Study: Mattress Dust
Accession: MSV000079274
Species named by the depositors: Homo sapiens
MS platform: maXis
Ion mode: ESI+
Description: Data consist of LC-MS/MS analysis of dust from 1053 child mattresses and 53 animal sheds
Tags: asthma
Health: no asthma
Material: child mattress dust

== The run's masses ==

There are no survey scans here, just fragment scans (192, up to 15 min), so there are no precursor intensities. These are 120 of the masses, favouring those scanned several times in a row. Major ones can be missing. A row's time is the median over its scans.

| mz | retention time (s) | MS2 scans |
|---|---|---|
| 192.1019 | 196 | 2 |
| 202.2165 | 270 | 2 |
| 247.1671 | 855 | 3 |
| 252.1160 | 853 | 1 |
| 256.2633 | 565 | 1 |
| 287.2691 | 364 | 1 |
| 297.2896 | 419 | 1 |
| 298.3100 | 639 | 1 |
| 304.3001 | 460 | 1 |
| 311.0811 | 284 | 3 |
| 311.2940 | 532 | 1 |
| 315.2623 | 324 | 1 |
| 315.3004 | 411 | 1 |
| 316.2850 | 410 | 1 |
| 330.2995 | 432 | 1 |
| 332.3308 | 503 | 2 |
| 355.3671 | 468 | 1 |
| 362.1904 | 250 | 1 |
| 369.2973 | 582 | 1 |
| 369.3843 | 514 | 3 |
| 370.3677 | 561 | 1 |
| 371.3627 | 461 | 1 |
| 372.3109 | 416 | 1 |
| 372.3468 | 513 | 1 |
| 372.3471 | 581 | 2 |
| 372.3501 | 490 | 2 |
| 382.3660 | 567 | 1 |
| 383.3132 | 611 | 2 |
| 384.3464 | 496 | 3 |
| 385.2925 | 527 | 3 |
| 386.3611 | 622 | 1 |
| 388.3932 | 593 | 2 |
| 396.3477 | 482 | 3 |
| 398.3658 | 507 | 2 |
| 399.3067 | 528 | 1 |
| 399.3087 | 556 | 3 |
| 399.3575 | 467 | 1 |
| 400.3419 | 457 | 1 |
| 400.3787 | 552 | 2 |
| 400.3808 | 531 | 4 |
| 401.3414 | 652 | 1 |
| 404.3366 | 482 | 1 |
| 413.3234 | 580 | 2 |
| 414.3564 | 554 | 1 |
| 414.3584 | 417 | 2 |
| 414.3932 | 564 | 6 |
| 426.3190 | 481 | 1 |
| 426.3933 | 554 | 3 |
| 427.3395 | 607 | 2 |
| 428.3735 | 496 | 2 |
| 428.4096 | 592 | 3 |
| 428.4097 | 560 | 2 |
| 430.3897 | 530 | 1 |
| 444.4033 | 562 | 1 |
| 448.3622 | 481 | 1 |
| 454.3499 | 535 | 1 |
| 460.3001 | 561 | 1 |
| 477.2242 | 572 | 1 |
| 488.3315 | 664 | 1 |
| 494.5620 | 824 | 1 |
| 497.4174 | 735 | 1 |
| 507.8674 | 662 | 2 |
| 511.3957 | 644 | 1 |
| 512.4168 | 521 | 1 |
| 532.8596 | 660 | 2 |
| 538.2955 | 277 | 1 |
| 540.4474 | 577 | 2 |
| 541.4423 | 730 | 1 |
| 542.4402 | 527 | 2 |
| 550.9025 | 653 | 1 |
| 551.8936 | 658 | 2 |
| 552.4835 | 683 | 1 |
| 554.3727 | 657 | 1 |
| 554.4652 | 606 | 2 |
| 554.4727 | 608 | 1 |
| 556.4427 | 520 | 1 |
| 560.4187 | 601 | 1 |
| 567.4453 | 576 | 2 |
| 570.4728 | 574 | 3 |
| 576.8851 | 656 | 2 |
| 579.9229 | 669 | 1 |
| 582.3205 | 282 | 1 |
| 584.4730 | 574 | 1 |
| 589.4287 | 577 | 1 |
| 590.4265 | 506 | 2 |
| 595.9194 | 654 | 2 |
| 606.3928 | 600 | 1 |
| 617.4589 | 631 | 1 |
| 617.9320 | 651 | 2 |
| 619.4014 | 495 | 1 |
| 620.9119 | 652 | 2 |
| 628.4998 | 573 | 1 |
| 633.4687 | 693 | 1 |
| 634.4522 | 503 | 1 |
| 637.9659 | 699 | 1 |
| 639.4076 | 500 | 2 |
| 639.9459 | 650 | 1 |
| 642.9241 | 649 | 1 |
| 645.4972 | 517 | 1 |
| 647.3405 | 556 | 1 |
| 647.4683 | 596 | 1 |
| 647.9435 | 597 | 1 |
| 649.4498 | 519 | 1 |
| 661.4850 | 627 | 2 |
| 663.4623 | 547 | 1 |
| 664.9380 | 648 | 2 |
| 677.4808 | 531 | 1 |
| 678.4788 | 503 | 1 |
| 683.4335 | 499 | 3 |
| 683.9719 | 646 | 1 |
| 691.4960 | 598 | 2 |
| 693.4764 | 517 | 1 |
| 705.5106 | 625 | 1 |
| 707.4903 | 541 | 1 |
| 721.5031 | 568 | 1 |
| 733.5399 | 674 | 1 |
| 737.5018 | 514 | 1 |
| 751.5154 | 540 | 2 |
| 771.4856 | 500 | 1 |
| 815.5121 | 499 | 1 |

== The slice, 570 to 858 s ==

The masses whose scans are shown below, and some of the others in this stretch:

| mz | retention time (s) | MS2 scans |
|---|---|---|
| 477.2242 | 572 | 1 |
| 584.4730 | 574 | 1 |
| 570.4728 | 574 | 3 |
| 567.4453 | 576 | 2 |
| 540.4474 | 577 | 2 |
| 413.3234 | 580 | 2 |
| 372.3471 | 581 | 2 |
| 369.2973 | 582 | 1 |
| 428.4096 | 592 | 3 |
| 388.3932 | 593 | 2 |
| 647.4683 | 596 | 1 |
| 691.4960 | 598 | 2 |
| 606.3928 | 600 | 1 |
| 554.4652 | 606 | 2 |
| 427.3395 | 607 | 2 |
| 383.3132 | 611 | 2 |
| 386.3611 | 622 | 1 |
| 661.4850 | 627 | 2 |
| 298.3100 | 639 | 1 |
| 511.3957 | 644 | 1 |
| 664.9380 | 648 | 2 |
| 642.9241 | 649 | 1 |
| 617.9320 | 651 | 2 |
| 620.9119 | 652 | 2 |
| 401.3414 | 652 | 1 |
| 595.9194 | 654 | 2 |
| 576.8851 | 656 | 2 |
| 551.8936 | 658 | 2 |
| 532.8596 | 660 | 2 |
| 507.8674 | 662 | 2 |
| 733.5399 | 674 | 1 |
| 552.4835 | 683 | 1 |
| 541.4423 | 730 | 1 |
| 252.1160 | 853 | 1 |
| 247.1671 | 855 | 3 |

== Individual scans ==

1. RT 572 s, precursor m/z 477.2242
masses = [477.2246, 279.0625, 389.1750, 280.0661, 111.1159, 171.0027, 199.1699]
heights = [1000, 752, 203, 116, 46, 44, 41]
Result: [M+Na]+ of C27H34O6; a weak lead is CC(C)C(=O)OCC(C)(C)C(OC(=O)c1ccccc1C(=O)OCc1ccccc1)C(C)C or something close to it. Likely class: Benzene and substituted derivatives.
Annotated peaks:
  111.1159 = C8H15+
  199.1699 = C12H23O2+
  477.2246 = C27H34NaO6+ precursor

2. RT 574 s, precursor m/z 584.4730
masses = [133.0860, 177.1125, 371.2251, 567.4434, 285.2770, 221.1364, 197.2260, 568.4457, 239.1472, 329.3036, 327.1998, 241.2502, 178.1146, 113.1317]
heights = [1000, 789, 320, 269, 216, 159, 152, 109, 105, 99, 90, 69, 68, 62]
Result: [M+NH4]+ of C30H62O9; a weak lead is CCCCCCCCCCCCCCOCCOCCOCCOCCOCCOCCOCCOCCO or something close to it. Likely class: Organooxygen compounds.
Annotated peaks:
  113.1317 = C8H17+
  133.0860 = C6H13O3+
  177.1125 = C8H17O4+
  197.2260 = C14H29+
  221.1364 = C10H21O5+
  239.1472 = C10H23O6+
  241.2502 = C16H33O+
  285.2770 = C18H37O2+
  327.1998 = C14H31O8+
  371.2251 = C16H35O9+
  567.4434 = C30H63O9+ (NH3 lost)

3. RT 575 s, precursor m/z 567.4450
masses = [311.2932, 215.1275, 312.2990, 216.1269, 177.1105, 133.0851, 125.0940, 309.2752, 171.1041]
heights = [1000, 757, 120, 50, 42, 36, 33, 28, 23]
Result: Comes out with scan 2, and together they fit one molecule, C30H62O9, as [M+NH4]+ there and [M+H]+ here. The ion is then C30H63O9+.
Annotated peaks:
  177.1105 = C8H17O4+
  215.1275 = C11H19O4+
  311.2932 = C20H39O2+
Ranked candidates for C30H62O9 [M+H]+:
  CCCCCCCCCCCCCCOCCOCCOCCOCCOCCOCCOCCOCCO: 0.35
  not listed: 0.65

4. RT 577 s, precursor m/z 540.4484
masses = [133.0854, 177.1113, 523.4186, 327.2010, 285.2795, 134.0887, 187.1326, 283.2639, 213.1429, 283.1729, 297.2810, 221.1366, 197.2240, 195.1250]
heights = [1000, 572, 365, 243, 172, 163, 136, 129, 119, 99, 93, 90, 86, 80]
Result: C28H62NO8+; most likely C28H58O8 as [M+NH4]+. No structure assigned. Likely class: Organooxygen compounds. This scan alone may not settle the call.
Annotated peaks:
  187.1326 = C10H19O3+
  197.2240 = C14H29+
  283.1729 = C12H27O7+
  283.2639 = C18H35O2+
  285.2795 = C18H37O2+
  327.2010 = C14H31O8+
  523.4186 = C28H59O8+ (NH3 lost)
Ranked candidates for C28H58O8 [M+NH4]+:
  CCCCCCCCCCCCCCOCCOCCOCCOCCOCCOCCOCCO: 0.36
  not listed: 0.64

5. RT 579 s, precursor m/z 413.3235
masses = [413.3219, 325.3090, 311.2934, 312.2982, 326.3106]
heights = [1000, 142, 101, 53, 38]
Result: C22H46NaO5+; most likely C22H46O5 as [M+Na]+. No structure assigned. Likely class: Organooxygen compounds. Another ion of the same compound would help confirm this.
Annotated peaks:
  311.2934 = C20H39O2+
  325.3090 = C21H41O2+
  413.3219 = C22H46NaO5+ precursor

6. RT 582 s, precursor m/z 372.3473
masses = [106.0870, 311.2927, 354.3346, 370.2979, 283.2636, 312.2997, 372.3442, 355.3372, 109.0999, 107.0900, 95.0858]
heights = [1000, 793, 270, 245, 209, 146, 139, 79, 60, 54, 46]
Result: Likely N,N-bis(2-hydroxyethyl)octadecanamide, CCCCCCCCCCCCCCCCCC(=O)N(CCO)CCO or a close isomer (C22H45NO3, [M+H]+). Likely class: Fatty Acyls.
Annotated peaks:
  95.0858 = C7H11+
  106.0870 = C4H12NO2+
  109.0999 = C8H13+
  283.2636 = C18H35O2+ (C4H11NO lost)
  311.2927 = C20H39O2+ (C2H7NO lost)
  354.3346 = C22H44NO2+ (H2O lost)
  372.3442 = C22H46NO3+ precursor

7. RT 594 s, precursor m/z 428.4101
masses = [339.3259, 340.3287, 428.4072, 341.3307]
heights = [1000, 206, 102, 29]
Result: C26H54NO3+; most likely C26H54NO3 as [M]+. No structure assigned.
Annotated peaks:
  339.3259 = C22H43O2+ (C4H11NO lost)
  428.4072 = C26H54NO3+ precursor
Ranked candidates for C26H54NO3 [M]+:
  CCCCCCCCCCCCCCCCCCCC(=O)OCC[N+](C)(C)CCO (in silico): 0.17
  not listed: 0.83

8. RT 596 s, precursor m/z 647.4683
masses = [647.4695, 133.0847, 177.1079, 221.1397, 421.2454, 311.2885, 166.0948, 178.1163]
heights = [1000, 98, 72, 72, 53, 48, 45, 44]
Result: C33H68NaO10+; most likely C33H68O10 as [M+Na]+. No structure assigned. This scan alone may not settle the call.
Annotated peaks:
  133.0847 = C6H13O3+
  221.1397 = C10H21O5+
  421.2454 = C18H38NaO9+
  647.4695 = C33H68NaO10+ precursor
Ranked candidates for C33H68O10 [M+Na]+:
  CCCCCCCCCCCCCCCOCCOCCOCCOCCOCCOCCOCCOCCOCCO: 0.15
  CCCCCCCCCCCCOCC(C)OCC(C)OCC(C)OCCOCCOCCOCCOCCOCCO: 0.06
  CCCCCCCCCCCCCOCCOCCOCCOCCOCCOCCOCCOCCOCCOCC: 0.05
  not listed: 0.74

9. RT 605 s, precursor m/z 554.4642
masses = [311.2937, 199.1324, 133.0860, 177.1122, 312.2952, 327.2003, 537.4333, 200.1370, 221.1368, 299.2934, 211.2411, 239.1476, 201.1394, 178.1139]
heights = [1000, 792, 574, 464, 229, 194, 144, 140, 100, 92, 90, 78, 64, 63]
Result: C29H64NO8+; most likely C29H60O8 as [M+NH4]+. No structure assigned. Likely class: Organooxygen compounds. This scan alone may not settle the call.
Annotated peaks:
  199.1324 = C11H19O3+
  211.2411 = C15H31+
  239.1476 = C10H23O6+
  299.2934 = C19H39O2+
  327.2003 = C14H31O8+
  537.4333 = C29H61O8+ (NH3 lost)
Ranked candidates for C29H60O8 [M+NH4]+:
  CCCCCCCCCCCCCCCOCCOCCOCCOCCOCCOCCOCCO: 0.49
  not listed: 0.51

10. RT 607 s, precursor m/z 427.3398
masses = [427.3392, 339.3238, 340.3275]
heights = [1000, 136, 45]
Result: Ion formula probably C25H47O5+. Another ion of the same compound would help confirm this.
Annotated peaks:
  339.3238 = C22H43O2+ (C3H4O3 lost)
  427.3392 = C25H47O5+ precursor

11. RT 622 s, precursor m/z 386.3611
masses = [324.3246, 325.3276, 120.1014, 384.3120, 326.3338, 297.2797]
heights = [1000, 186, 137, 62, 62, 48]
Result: C23H48NO3+; most likely C23H47NO3 as [M+H]+. No structure assigned. Likely class: Fatty Acyls.
Annotated peaks:
  120.1014 = C5H14NO2+
  297.2797 = C19H37O2+ (C4H11NO lost)
  324.3246 = C21H42NO+ (C2H6O2 lost)
Ranked candidates for C23H47NO3 [M+H]+:
  N-[2-(2-hydroxyethoxy)propyl]octadecanamide, CCCCCCCCCCCCCCCCCC(=O)NCC(C)OCCO: 0.30
  not listed: 0.70

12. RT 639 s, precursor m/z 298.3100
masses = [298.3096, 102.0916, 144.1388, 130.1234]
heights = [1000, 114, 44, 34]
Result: C19H40NO+; most likely C19H39NO as [M+H]+. No structure assigned.
Annotated peaks:
  102.0916 = C5H12NO+
  130.1234 = C7H16NO+
  144.1388 = C8H18NO+
  298.3096 = C19H40NO+ precursor
Ranked candidates for C19H39NO [M+H]+:
  N-methyloctadecanamide, CCCCCCCCCCCCCCCCCC(=O)NC: 0.13
  N-tetradecylpentanamide, CCCCCCCCCCCCCCNC(=O)CCCC: 0.11
  3-methyl-N-tetradecylbutanamide, CCCCCCCCCCCCCCNC(=O)CC(C)C: 0.05
  not listed: 0.71

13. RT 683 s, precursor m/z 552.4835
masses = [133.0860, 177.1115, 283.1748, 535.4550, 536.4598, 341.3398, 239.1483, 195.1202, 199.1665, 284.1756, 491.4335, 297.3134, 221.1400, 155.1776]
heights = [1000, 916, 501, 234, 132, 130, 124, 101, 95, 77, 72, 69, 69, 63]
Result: [M+NH4]+ of C30H62O7; a weak lead is CCCCCCCCCCCCCCCCCCOCCOCCOCCOCCOCCOCCO or something close to it. Likely class: Organooxygen compounds.
Annotated peaks:
  155.1776 = C11H23+
  239.1483 = C10H23O6+
  283.1748 = C12H27O7+
  297.3134 = C20H41O+
  491.4335 = C28H59O6+ (C2H7NO lost)
  535.4550 = C30H63O7+ (NH3 lost)
Ranked candidates for C30H62O7 [M+NH4]+:
  CCCCCCCCCCCCCCCCCCOCCOCCOCCOCCOCCOCCO: 0.41
  not listed: 0.59

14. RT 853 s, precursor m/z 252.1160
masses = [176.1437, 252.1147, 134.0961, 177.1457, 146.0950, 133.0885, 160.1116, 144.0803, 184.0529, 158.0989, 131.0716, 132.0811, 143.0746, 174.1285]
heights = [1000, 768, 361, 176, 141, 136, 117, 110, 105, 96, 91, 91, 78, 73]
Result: Precursor loses C5H8 to 184.0529. Ranked ion formulas (unconfirmed): C12H18N3OS+, score 0.38.

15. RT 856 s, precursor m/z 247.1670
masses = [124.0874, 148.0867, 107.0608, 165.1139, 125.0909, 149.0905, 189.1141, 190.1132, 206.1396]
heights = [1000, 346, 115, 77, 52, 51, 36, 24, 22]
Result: Ion formula probably C12H19N6+.
Annotated peaks:
  107.0608 = C6H7N2+
  124.0874 = C6H10N3+
  148.0867 = C8H10N3+ (C4H9N3 lost)
  165.1139 = C8H13N4+ (C4H6N2 lost)

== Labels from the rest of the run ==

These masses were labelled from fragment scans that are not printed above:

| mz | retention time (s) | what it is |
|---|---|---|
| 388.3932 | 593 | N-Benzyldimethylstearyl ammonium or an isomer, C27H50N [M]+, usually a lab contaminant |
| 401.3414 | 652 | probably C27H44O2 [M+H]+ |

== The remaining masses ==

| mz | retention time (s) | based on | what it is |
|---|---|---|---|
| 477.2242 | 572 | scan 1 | tentatively CC(C)C(=O)OCC(C)(C)C(OC(=O)c1ccccc1C(=O)OCc1ccccc1)C(C)C or an isomer, C27H34O6 [M+Na]+, usually a lab contaminant |
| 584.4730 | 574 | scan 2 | tentatively CCCCCCCCCCCCCCOCCOCCOCCOCCOCCOCCOCCOCCO or an isomer, C30H62O9 [M+NH4]+, usually a lab contaminant |
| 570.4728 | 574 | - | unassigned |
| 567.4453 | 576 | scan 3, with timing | probably [M+H]+ of the molecule that gives 584.4730 (tentatively CCCCCCCCCCCCCCOCCOCCOCCOCCOCCOCCOCCOCCO or an isomer), usually a lab contaminant |
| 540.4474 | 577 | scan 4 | probably C28H58O8 [M+NH4]+ |
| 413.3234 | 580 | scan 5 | probably C22H46O5 [M+Na]+ |
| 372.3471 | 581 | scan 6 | likely N,N-bis(2-hydroxyethyl)octadecanamide or an isomer, C22H45NO3 [M+H]+, usually a lab contaminant |
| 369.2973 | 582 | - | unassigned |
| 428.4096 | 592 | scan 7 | probably C26H54NO3 [M]+ |
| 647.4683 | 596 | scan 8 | probably C33H68O10 [M+Na]+ |
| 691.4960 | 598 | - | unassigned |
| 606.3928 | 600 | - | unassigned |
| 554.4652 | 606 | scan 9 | probably C29H60O8 [M+NH4]+ |
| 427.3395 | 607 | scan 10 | tentatively C25H47O5+ |
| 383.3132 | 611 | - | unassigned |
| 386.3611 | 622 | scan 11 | probably C23H47NO3 [M+H]+ |
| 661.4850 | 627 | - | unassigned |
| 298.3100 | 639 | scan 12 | probably C19H39NO [M+H]+ |
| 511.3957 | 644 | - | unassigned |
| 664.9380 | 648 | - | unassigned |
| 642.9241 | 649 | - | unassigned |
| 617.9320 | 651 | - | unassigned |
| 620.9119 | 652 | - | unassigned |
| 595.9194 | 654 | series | probably an ethoxylated polymer, in a series with steps of C2H4O |
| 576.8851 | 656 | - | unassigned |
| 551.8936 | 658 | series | probably an ethoxylated polymer, in a series with steps of C2H4O |
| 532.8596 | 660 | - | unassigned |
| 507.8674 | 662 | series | probably an ethoxylated polymer, in a series with steps of C2H4O |
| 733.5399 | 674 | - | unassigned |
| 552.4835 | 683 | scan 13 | tentatively CCCCCCCCCCCCCCCCCCOCCOCCOCCOCCOCCOCCO or an isomer, C30H62O7 [M+NH4]+, usually a lab contaminant |
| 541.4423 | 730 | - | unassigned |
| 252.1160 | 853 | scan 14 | unassigned |
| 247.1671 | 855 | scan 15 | tentatively C12H19N6+ |

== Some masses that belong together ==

- At 574 s, 2 masses probably come from one molecule, tentatively CCCCCCCCCCCCCCOCCOCCOCCOCCOCCOCCOCCOCCO or an isomer (C30H62O9), usually a lab contaminant: 584.4730 [M+NH4]+ and 567.4453 [M+H]+.